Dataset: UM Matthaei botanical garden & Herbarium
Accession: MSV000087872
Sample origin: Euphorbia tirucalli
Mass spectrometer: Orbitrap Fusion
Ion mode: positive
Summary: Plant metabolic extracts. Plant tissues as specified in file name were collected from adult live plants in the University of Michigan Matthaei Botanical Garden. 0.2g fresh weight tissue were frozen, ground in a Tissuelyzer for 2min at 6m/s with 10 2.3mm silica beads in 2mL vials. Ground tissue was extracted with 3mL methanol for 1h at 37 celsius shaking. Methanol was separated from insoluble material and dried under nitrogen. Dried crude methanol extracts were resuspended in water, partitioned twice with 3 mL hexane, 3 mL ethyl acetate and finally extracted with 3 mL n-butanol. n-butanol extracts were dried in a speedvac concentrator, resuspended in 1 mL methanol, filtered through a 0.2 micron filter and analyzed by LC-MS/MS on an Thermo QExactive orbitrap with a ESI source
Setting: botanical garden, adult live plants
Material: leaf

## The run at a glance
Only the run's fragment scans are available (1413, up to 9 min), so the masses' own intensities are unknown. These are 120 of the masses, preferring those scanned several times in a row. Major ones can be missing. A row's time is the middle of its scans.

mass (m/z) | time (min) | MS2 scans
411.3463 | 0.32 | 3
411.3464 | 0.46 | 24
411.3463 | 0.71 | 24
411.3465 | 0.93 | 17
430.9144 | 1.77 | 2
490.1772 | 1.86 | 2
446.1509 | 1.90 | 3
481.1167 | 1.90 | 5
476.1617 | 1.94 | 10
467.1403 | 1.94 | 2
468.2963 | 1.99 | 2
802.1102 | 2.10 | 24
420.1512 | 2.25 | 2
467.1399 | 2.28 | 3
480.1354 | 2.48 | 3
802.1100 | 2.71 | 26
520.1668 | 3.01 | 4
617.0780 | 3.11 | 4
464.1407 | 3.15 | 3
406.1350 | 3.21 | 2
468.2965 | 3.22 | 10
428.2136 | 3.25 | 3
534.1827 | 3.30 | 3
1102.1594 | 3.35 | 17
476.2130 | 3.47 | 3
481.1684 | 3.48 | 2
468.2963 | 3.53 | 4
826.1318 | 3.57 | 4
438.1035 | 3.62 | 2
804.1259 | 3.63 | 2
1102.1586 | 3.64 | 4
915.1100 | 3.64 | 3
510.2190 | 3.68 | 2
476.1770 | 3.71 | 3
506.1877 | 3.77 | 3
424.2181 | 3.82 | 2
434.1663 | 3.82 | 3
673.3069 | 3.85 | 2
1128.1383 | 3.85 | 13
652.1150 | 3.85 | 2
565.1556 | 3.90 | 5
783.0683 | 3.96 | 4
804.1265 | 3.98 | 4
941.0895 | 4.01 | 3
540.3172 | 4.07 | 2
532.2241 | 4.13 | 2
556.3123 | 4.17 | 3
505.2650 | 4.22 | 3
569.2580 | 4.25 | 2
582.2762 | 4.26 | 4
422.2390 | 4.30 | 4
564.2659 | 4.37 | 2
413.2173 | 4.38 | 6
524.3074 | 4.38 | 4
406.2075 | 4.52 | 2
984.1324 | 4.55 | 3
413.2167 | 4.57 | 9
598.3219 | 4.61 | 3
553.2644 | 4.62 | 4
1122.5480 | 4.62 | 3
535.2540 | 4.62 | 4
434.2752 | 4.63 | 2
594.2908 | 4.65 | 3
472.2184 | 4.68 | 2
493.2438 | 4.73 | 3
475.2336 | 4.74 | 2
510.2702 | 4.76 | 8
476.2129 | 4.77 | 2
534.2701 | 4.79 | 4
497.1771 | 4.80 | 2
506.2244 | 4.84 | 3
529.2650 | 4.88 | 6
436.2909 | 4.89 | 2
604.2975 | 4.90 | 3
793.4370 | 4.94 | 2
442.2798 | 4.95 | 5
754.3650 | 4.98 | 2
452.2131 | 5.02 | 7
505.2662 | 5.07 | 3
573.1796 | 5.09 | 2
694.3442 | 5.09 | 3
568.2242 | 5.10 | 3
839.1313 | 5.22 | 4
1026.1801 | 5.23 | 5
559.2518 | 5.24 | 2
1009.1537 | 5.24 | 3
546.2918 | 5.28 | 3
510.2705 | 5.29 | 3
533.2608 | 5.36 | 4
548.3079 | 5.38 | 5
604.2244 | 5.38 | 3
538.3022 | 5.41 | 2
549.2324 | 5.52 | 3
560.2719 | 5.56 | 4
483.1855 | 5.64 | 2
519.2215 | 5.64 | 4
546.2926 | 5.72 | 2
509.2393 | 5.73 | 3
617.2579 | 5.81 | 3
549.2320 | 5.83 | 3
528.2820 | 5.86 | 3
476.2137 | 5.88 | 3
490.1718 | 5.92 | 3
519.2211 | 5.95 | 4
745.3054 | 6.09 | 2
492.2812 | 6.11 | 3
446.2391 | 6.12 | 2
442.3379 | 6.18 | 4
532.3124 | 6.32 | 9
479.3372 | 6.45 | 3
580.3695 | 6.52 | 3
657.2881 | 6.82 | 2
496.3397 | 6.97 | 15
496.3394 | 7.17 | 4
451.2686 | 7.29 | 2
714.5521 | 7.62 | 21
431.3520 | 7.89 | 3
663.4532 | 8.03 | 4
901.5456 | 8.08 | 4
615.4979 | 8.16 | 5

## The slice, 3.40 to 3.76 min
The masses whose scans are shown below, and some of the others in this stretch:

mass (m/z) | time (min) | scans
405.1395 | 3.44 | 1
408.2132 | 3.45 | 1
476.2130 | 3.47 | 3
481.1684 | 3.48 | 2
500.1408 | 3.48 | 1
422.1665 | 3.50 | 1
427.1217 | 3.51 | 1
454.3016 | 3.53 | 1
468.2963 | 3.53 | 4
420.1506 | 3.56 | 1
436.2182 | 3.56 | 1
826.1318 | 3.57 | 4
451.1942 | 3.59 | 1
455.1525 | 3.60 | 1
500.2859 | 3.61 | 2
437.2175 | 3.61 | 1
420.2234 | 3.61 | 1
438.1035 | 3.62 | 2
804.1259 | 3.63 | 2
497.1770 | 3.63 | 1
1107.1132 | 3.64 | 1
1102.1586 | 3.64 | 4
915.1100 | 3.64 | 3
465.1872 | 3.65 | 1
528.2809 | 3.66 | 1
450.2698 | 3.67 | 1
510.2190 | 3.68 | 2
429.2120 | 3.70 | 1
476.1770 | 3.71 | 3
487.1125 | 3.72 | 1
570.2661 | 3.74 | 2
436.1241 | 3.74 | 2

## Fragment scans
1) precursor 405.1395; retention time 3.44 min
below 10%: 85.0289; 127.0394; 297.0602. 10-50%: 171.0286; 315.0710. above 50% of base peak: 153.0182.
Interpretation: Ion C17H25O11+, likely [M+H]+ of C17H24O11; structure open. Likely class: Benzene and substituted derivatives.
Annotated peaks:
85.0289 = C4H5O2+
153.0182 = C7H5O4+
171.0286 = C7H7O5+
315.0710 = C13H15O9+
Candidates for C17H24O11 [M+H]+, with the chance of each:
CC(O)C(C)OC1OC(COC(=O)c2cc(O)c(O)c(O)c2)C(O)C(O)C1O (in silico), p=11%
not listed, p=89%

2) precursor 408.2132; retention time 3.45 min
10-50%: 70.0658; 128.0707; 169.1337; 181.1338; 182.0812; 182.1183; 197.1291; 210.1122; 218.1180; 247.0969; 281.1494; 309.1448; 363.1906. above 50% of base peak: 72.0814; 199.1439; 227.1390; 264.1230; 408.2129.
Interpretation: Ion C20H30N3O6+, likely [M+H]+ of C20H29N3O6; structure open.
Annotated peaks:
70.0658 = C4H8N+
72.0814 = C4H10N+
128.0707 = C6H10NO2+
169.1337 = C9H17N2O+
181.1338 = C10H17N2O+
182.0812 = C9H12NO3+
182.1183 = C10H16NO2+
197.1291 = C10H17N2O2+
199.1439 = C10H19N2O2+
210.1122 = C11H16NO3+
218.1180 = C13H16NO2+
227.1390 = C11H19N2O3+
247.0969 = C14H15O4+
264.1230 = C14H18NO4+
281.1494 = C14H21N2O4+
309.1448 = C15H21N2O5+
363.1906 = C19H27N2O5+
408.2129 = C20H30N3O6+ precursor

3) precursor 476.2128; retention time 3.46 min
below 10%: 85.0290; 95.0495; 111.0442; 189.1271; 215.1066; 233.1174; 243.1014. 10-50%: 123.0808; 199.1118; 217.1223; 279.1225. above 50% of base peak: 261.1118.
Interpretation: Ion C21H34NO11+, likely [M+NH4]+ of C21H30O11; structure open. Likely class: Prenol lipids.
Annotated peaks:
85.0290 = C4H5O2+
95.0495 = C6H7O+
111.0442 = C6H7O2+
123.0808 = C8H11O+
189.1271 = C13H17O+
199.1118 = C14H15O+
215.1066 = C14H15O2+
217.1223 = C14H17O2+
233.1174 = C14H17O3+
243.1014 = C15H15O3+
261.1118 = C15H17O4+
279.1225 = C15H19O5+
Candidates for C21H30O11 [M+NH4]+, with the chance of each:
CC(C=CC1(O)C2(C)CC(OC3OC(CO)C(O)C(O)C3O)CC1(C)C(=O)O2)=CC(=O)O, p=15%
CC(C=CC1(O)C2(C)CC(OCC3OC(O)C(O)C(O)C3O)CC1(C)C(=O)O2)=CC(=O)O, p=10%
CC1C(OC2OC(CO)C(O)C(O)C2O)CCC2(C)C(O)c3ccoc3C(O)(C(=O)O)C12, p=6%
not listed, p=69%

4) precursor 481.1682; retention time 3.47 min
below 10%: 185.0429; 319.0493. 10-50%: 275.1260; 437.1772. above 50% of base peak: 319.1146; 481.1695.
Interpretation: Appears at about the same time as scan 3, and together they fit one molecule, C21H30O11, as [M+NH4]+ there and [M+Na]+ here. So this ion is probably C21H30NaO11+.
Annotated peaks:
185.0429 = C6H10NaO5+
275.1260 = C14H20NaO4+
319.1146 = C15H20NaO6+
437.1772 = C20H30NaO9+
481.1695 = C21H30NaO11+ precursor

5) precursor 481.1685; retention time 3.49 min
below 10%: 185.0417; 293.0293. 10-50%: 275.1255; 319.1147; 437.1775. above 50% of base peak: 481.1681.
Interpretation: Comes out with scan 3, and the two masses fit one molecule, C21H30O11, as [M+NH4]+ there and [M+Na]+ here. So this ion is probably C21H30NaO11+.
Annotated peaks:
185.0417 = C6H10NaO5+
275.1255 = C14H20NaO4+
319.1147 = C15H20NaO6+
437.1775 = C20H30NaO9+
481.1681 = C21H30NaO11+ precursor

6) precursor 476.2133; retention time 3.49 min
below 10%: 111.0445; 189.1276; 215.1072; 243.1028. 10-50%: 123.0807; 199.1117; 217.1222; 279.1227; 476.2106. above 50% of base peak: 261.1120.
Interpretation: Ion C21H34NO11+, likely [M+NH4]+ of C21H30O11; structure open. Likely class: Prenol lipids.
Annotated peaks:
111.0445 = C6H7O2+
123.0807 = C8H11O+
189.1276 = C13H17O+
199.1117 = C14H15O+
215.1072 = C14H15O2+
217.1222 = C14H17O2+
243.1028 = C15H15O3+
261.1120 = C15H17O4+
279.1227 = C15H19O5+
476.2106 = C21H34NO11+ precursor
Candidates for C21H30O11 [M+NH4]+, with the chance of each:
CC(C=CC1(O)C2(C)CC(OC3OC(CO)C(O)C(O)C3O)CC1(C)C(=O)O2)=CC(=O)O, p=15%
CC(C=CC1(O)C2(C)CC(OCC3OC(O)C(O)C(O)C3O)CC1(C)C(=O)O2)=CC(=O)O, p=10%
CC1C(OC2OC(CO)C(O)C(O)C2O)CCC2(C)C(O)c3ccoc3C(O)(C(=O)O)C12, p=6%
not listed, p=69%

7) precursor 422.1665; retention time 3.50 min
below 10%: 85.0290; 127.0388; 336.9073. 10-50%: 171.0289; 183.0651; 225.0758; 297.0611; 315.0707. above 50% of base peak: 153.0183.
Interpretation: Comes out with scan 1, and together they fit one molecule, C17H24O11, as [M+H]+ there and [M+NH4]+ here. So this ion is probably C17H28NO11+.
Annotated peaks:
85.0290 = C4H5O2+
153.0183 = C7H5O4+
171.0289 = C7H7O5+
183.0651 = C9H11O4+
225.0758 = C11H13O5+
Candidates for C17H24O11 [M+NH4]+, with the chance of each:
CC(O)C(C)OC1OC(COC(=O)c2cc(O)c(O)c(O)c2)C(O)C(O)C1O (in silico), p=16%
not listed, p=84%

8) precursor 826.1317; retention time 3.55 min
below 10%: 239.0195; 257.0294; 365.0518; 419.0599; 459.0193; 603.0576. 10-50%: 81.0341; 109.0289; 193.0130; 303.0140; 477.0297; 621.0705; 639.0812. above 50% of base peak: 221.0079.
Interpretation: Ion C33H32NO24+, likely [M+NH4]+ of C33H28O24; structure open. Likely class: Tannins.
Annotated peaks:
81.0341 = C5H5O+
109.0289 = C6H5O2+
193.0130 = C9H5O5+
239.0195 = C10H7O7+
257.0294 = C10H9O8+
365.0518 = C16H13O10+
459.0193 = C20H11O13+
477.0297 = C20H13O14+
621.0705 = C18H23NO23+•
Candidates for C33H28O24 [M+NH4]+, with the chance of each:
O=C(OC1OC(CO)C2OC(=O)C34CC(=O)C(O)(OC35C(=O)OC3C(O)COC35O)C3(O)Oc5c(O)c(O)cc(c5C34)C(=O)OC1C2O)c1cc(O)c(O)c(O)c1, p=12%
not listed, p=88%

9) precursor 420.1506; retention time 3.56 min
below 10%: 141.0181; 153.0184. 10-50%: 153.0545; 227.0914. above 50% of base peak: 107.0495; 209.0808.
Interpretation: Ion C17H26NO11+, likely [M+NH4]+ of C17H22O11; structure open. Likely class: Organooxygen compounds.
Annotated peaks:
107.0495 = C7H7O+
141.0181 = C6H5O4+
153.0184 = C7H5O4+
153.0545 = C8H9O3+
209.0808 = C11H13O4+
227.0914 = C11H15O5+

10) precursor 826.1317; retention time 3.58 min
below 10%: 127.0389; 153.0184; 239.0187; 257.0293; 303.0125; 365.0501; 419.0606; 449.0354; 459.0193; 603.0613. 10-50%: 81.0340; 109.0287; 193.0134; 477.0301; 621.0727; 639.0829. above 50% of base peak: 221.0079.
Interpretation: Ion C33H32NO24+, likely [M+NH4]+ of C33H28O24; structure open. Likely class: Tannins.
Annotated peaks:
81.0340 = C5H5O+
109.0287 = C6H5O2+
153.0184 = C7H5O4+
193.0134 = C9H5O5+
239.0187 = C10H7O7+
257.0293 = C10H9O8+
365.0501 = C16H13O10+
419.0606 = C19H15O11+
449.0354 = C19H13O13+
459.0193 = C20H11O13+
477.0301 = C20H13O14+
603.0613 = C26H19O17+
621.0727 = C26H21O18+
639.0829 = C26H23O19+
Candidates for C33H28O24 [M+NH4]+, with the chance of each:
O=C(OC1OC(CO)C2OC(=O)C34CC(=O)C(O)(OC35C(=O)OC3C(O)COC35O)C3(O)Oc5c(O)c(O)cc(c5C34)C(=O)OC1C2O)c1cc(O)c(O)c(O)c1, p=12%
not listed, p=88%

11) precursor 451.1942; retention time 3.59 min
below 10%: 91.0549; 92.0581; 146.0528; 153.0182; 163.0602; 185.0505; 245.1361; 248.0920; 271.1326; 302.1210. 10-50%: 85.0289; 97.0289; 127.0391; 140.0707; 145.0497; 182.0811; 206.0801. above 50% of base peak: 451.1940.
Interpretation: Ion C18H31N2O11+, likely [M+NH4]+ of C18H27NO11; structure open.
Annotated peaks:
85.0289 = C4H5O2+
91.0549 = C7H7+
97.0289 = C5H5O2+
140.0707 = C7H10NO2+
145.0497 = C6H9O4+
153.0182 = C7H5O4+
163.0602 = C6H11O5+
182.0811 = C9H12NO3+
248.0920 = C13H14NO4+
271.1326 = C17H19O3+
451.1940 = C18H31N2O11+ precursor

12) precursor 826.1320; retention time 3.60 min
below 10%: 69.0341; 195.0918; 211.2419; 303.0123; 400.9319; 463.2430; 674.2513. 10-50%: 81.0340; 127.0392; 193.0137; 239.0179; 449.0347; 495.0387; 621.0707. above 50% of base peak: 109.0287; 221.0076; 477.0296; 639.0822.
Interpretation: Ion C33H32NO24+, likely [M+NH4]+ of C33H28O24; structure open. Likely class: Tannins.
Annotated peaks:
69.0341 = C4H5O+
81.0340 = C5H5O+
109.0287 = C6H5O2+
193.0137 = C9H5O5+
449.0347 = C19H13O13+
477.0296 = C20H13O14+
639.0822 = C26H23O19+
Candidates for C33H28O24 [M+NH4]+, with the chance of each:
O=C(OC1OC(CO)C2OC(=O)C34CC(=O)C(O)(OC35C(=O)OC3C(O)COC35O)C3(O)Oc5c(O)c(O)cc(c5C34)C(=O)OC1C2O)c1cc(O)c(O)c(O)c1, p=12%
not listed, p=88%

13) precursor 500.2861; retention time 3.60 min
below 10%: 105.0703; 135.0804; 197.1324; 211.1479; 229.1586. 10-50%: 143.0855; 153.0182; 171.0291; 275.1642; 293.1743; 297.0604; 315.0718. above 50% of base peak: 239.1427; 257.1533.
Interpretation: Best ion formula, uncertain: C25H42NO9+.
Annotated peaks:
105.0703 = C8H9+
135.0804 = C9H11O+
143.0855 = C11H11+
153.0182 = C7H5O4+
171.0291 = C7H7O5+
197.1324 = C15H17+
211.1479 = C16H19+
229.1586 = C16H21O+
239.1427 = C17H19O+
257.1533 = C17H21O2+
275.1642 = C17H23O3+
293.1743 = C17H25O4+
315.0718 = C13H15O9+

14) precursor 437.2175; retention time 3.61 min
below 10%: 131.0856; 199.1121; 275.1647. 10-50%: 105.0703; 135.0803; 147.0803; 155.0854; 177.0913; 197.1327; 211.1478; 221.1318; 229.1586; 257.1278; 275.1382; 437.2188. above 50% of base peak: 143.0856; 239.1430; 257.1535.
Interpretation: Best ion formula, uncertain: C23H33O8+.
Annotated peaks:
105.0703 = C8H9+
131.0856 = C10H11+
135.0803 = C9H11O+
143.0856 = C11H11+
147.0803 = C10H11O+
155.0854 = C12H11+
177.0913 = C11H13O2+
197.1327 = C15H17+
199.1121 = C14H15O+
211.1478 = C16H19+
229.1586 = C16H21O+
239.1430 = C17H19O+
257.1535 = C17H21O2+
275.1647 = C17H23O3+
437.2188 = C23H33O8+ precursor

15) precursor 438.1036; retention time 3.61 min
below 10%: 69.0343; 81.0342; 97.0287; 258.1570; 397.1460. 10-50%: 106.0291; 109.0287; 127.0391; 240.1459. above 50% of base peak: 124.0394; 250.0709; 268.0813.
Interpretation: Ion formula C19H20NO11+; adduct and structure open.
Annotated peaks:
69.0343 = C4H5O+
81.0342 = C5H5O+
97.0287 = C5H5O2+
106.0291 = C6H4NO+
109.0287 = C6H5O2+
124.0394 = C6H6NO2+
250.0709 = C12H12NO5+
268.0813 = C12H14NO6+

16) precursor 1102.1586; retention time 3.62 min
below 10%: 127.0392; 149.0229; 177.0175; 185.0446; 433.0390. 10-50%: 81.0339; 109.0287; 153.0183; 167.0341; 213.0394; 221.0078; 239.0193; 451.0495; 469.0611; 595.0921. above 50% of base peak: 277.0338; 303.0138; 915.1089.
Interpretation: Ion formula C46H40NO31+; adduct and structure open. Likely class: Tannins.
Annotated peaks:
81.0339 = C5H5O+
109.0287 = C6H5O2+
149.0229 = C8H5O3+
153.0183 = C7H5O4+
167.0341 = C8H7O4+
185.0446 = C8H9O5+
213.0394 = C9H9O6+
239.0193 = C10H7O7+
277.0338 = C13H9O7+
469.0611 = C19H17O14+
915.1089 = C39H31O26+

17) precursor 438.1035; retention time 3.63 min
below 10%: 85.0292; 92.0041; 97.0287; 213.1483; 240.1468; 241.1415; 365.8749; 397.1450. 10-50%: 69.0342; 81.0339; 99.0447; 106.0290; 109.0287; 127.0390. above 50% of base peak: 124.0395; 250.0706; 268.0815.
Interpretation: Ion C19H20NO11+, likely [M+H]+ of C19H19NO11; structure open.
Annotated peaks:
69.0342 = C4H5O+
81.0339 = C5H5O+
85.0292 = C4H5O2+
97.0287 = C5H5O2+
99.0447 = C5H7O2+
106.0290 = C6H4NO+
109.0287 = C6H5O2+
124.0395 = C6H6NO2+
250.0706 = C12H12NO5+
268.0815 = C12H14NO6+
Candidates for C19H19NO11 [M+H]+, with the chance of each:
O=C(OCC1OC(OC(=O)c2cc(O)c(O)c(O)c2)C(O)C(O)C1O)c1cccnc1 (in silico), p=22%
not listed, p=78%

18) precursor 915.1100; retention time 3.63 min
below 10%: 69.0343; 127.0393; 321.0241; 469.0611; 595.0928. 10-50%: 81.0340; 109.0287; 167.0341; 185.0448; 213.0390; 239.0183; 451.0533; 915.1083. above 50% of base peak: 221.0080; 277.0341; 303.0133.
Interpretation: Ion formula C39H31O26+; adduct and structure open. Likely class: Tannins.
Annotated peaks:
69.0343 = C4H5O+
81.0340 = C5H5O+
109.0287 = C6H5O2+
167.0341 = C8H7O4+
185.0448 = C8H9O5+
213.0390 = C9H9O6+
239.0183 = C10H7O7+
277.0341 = C13H9O7+
321.0241 = C14H9O9+
469.0611 = C19H17O14+
595.0928 = C25H23O17+
915.1083 = C39H31O26+ precursor

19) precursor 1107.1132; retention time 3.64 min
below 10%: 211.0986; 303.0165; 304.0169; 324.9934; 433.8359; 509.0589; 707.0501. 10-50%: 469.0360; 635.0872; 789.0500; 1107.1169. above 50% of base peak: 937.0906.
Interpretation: Best ion formula, uncertain: C46H36NaO31+.
Annotated peaks:
937.0906 = C39H30NaO26+
1107.1169 = C46H36NaO31+ precursor
Candidates for C46H36O31 [M+Na]+, with the chance of each:
O=C(OC1OC2COC(=O)c3cc(O)c(O)c(O)c3-c3c(cc(O)c(O)c3O)C(=O)OC3C2OC(=O)C24CC5(O)OC6(OCC(O)C6O)C2OC2(O)C4c4c(cc(O)c(O)c4OC52O)C(=O)OC13)c1cc(O)c(O)c(O)c1, p=16%
excoecariphenol D, O=C(OC1OC2COC(=O)c3cc(O)c(O)c4oc5c(O)c(O)cc(c5c34)C(=O)OC3C2OC(=O)C24CC5(O)OCC(O)C5OC2C(O)(O)C(O)(O)C2(O)Oc5c(O)c(O)cc(c5C42)C(=O)OC13)c1cc(O)c(O)c(O)c1, p=3%
not listed, p=81%

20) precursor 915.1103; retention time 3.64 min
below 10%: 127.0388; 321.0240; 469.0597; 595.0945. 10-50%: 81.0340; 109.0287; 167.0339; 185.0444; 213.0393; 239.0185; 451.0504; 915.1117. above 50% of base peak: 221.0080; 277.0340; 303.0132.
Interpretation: Ion formula C39H31O26+; adduct and structure open. Likely class: Tannins.
Annotated peaks:
81.0340 = C5H5O+
109.0287 = C6H5O2+
167.0339 = C8H7O4+
185.0444 = C8H9O5+
213.0393 = C9H9O6+
239.0185 = C10H7O7+
277.0340 = C13H9O7+
321.0240 = C14H9O9+
451.0504 = C19H15O13+
595.0945 = C25H23O17+
915.1117 = C39H31O26+ precursor

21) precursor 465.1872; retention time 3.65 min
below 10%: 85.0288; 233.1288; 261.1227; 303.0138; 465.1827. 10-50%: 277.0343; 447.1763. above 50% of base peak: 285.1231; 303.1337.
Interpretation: Ion C22H29N2O9+, likely [M+H]+ of C22H28N2O9; structure open.
Annotated peaks:
85.0288 = C4H5O2+
233.1288 = C13H17N2O2+
277.0343 = C13H9O7+
285.1231 = C16H17N2O3+
303.1337 = C16H19N2O4+
447.1763 = C22H27N2O8+
465.1827 = C22H29N2O9+ precursor

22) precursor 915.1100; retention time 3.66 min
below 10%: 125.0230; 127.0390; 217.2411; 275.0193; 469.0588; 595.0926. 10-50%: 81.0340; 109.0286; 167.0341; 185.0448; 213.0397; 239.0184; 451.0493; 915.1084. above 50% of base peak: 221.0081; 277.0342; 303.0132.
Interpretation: Ion formula C39H31O26+; adduct and structure open. Likely class: Tannins.
Annotated peaks:
81.0340 = C5H5O+
109.0286 = C6H5O2+
125.0230 = C6H5O3+
167.0341 = C8H7O4+
185.0448 = C8H9O5+
213.0397 = C9H9O6+
239.0184 = C10H7O7+
275.0193 = C13H7O7+
277.0342 = C13H9O7+
595.0926 = C25H23O17+
915.1084 = C39H31O26+ precursor

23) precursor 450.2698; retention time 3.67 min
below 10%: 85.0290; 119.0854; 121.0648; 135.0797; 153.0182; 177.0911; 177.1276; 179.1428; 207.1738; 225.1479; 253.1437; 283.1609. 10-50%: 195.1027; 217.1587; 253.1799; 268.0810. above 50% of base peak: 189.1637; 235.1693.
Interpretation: Ion C21H40NO9+, likely [M+NH4]+ of C21H36O9; structure open. Likely class: Prenol lipids.
Annotated peaks:
85.0290 = C4H5O2+
119.0854 = C9H11+
121.0648 = C8H9O+
153.0182 = C7H5O4+
177.0911 = C11H13O2+
177.1276 = C12H17O+
179.1428 = C12H19O+
189.1637 = C14H21+
195.1027 = C11H15O3+
217.1587 = C15H21O+
235.1693 = C15H23O2+
253.1799 = C15H25O3+

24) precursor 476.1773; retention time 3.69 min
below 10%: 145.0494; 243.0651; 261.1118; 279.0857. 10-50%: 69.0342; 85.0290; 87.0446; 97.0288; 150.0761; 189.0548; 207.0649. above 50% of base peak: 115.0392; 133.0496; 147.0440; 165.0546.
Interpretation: Ion formula C20H30NO12+; adduct and structure open.
Annotated peaks:
69.0342 = C4H5O+
85.0290 = C4H5O2+
87.0446 = C4H7O2+
97.0288 = C5H5O2+
115.0392 = C5H7O3+
133.0496 = C5H9O4+
145.0494 = C6H9O4+
147.0440 = C9H7O2+
150.0761 = C5H12NO4+
165.0546 = C9H9O3+
189.0548 = C11H9O3+
207.0649 = C11H11O4+
243.0651 = C14H11O4+
261.1118 = C15H17O4+
279.0857 = C14H15O6+

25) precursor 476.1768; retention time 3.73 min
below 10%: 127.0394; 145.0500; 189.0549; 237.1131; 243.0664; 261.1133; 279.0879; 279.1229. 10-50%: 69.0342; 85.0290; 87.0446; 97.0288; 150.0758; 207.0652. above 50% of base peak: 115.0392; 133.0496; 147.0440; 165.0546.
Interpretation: Ion formula C20H30NO12+; adduct and structure open.
Annotated peaks:
69.0342 = C4H5O+
85.0290 = C4H5O2+
87.0446 = C4H7O2+
97.0288 = C5H5O2+
115.0392 = C5H7O3+
133.0496 = C5H9O4+
145.0500 = C6H9O4+
147.0440 = C9H7O2+
150.0758 = C5H12NO4+
165.0546 = C9H9O3+
189.0549 = C11H9O3+
207.0652 = C11H11O4+
237.1131 = C13H17O4+
243.0664 = C14H11O4+
261.1133 = C15H17O4+
279.0879 = C14H15O6+
279.1229 = C15H19O5+

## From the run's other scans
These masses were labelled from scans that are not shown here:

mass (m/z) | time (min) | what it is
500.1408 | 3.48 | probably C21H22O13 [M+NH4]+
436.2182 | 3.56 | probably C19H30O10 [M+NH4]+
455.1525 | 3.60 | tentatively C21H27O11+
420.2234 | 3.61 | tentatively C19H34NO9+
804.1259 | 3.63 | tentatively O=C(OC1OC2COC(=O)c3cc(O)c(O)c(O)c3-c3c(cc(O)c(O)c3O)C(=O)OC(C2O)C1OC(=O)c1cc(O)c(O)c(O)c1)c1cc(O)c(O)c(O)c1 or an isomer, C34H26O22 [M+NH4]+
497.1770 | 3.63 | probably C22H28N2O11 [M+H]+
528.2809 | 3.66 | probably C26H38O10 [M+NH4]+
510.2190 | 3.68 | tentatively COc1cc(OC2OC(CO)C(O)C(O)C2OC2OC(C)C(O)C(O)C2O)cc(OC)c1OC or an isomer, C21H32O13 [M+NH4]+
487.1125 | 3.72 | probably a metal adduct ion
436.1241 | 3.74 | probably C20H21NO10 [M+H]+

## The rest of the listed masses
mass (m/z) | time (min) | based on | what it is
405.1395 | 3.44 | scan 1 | probably C17H24O11 [M+H]+
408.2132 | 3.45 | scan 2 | probably C20H29N3O6 [M+H]+
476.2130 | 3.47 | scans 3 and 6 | probably C21H30O11 [M+NH4]+
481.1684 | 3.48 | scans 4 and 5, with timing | probably [M+Na]+ of the molecule that gives 476.2130 (C21H30O11)
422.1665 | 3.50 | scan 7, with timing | probably [M+NH4]+ of the molecule that gives 405.1395 (C17H24O11)
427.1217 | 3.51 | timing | probably [M+Na]+ of the molecule that gives 405.1395 (C17H24O11)
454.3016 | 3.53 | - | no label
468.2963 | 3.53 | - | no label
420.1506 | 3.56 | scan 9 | probably C17H22O11 [M+NH4]+
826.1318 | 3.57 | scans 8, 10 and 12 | probably C33H28O24 [M+NH4]+
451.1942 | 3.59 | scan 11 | probably C18H27NO11 [M+NH4]+
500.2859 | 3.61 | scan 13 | tentatively C25H42NO9+
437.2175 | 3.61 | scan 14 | tentatively C23H33O8+
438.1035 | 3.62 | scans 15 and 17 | probably C19H19NO11 [M+H]+
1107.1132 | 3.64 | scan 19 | tentatively C46H36NaO31+
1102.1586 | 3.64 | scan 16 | C46H40NO31+
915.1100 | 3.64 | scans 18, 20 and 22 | C39H31O26+
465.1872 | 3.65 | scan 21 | probably C22H28N2O9 [M+H]+
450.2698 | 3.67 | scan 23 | probably C21H36O9 [M+NH4]+
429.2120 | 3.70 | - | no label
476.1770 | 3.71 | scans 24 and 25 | C20H30NO12+
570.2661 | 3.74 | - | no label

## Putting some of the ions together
- At 3.44 min, 3 masses probably come from one molecule, C17H24O11: 405.1395 [M+H]+, 427.1217 [M+Na]+ and 422.1665 [M+NH4]+.
- At 3.47 min, 2 masses probably come from one molecule, C21H30O11: 476.2130 [M+NH4]+ and 481.1684 [M+Na]+.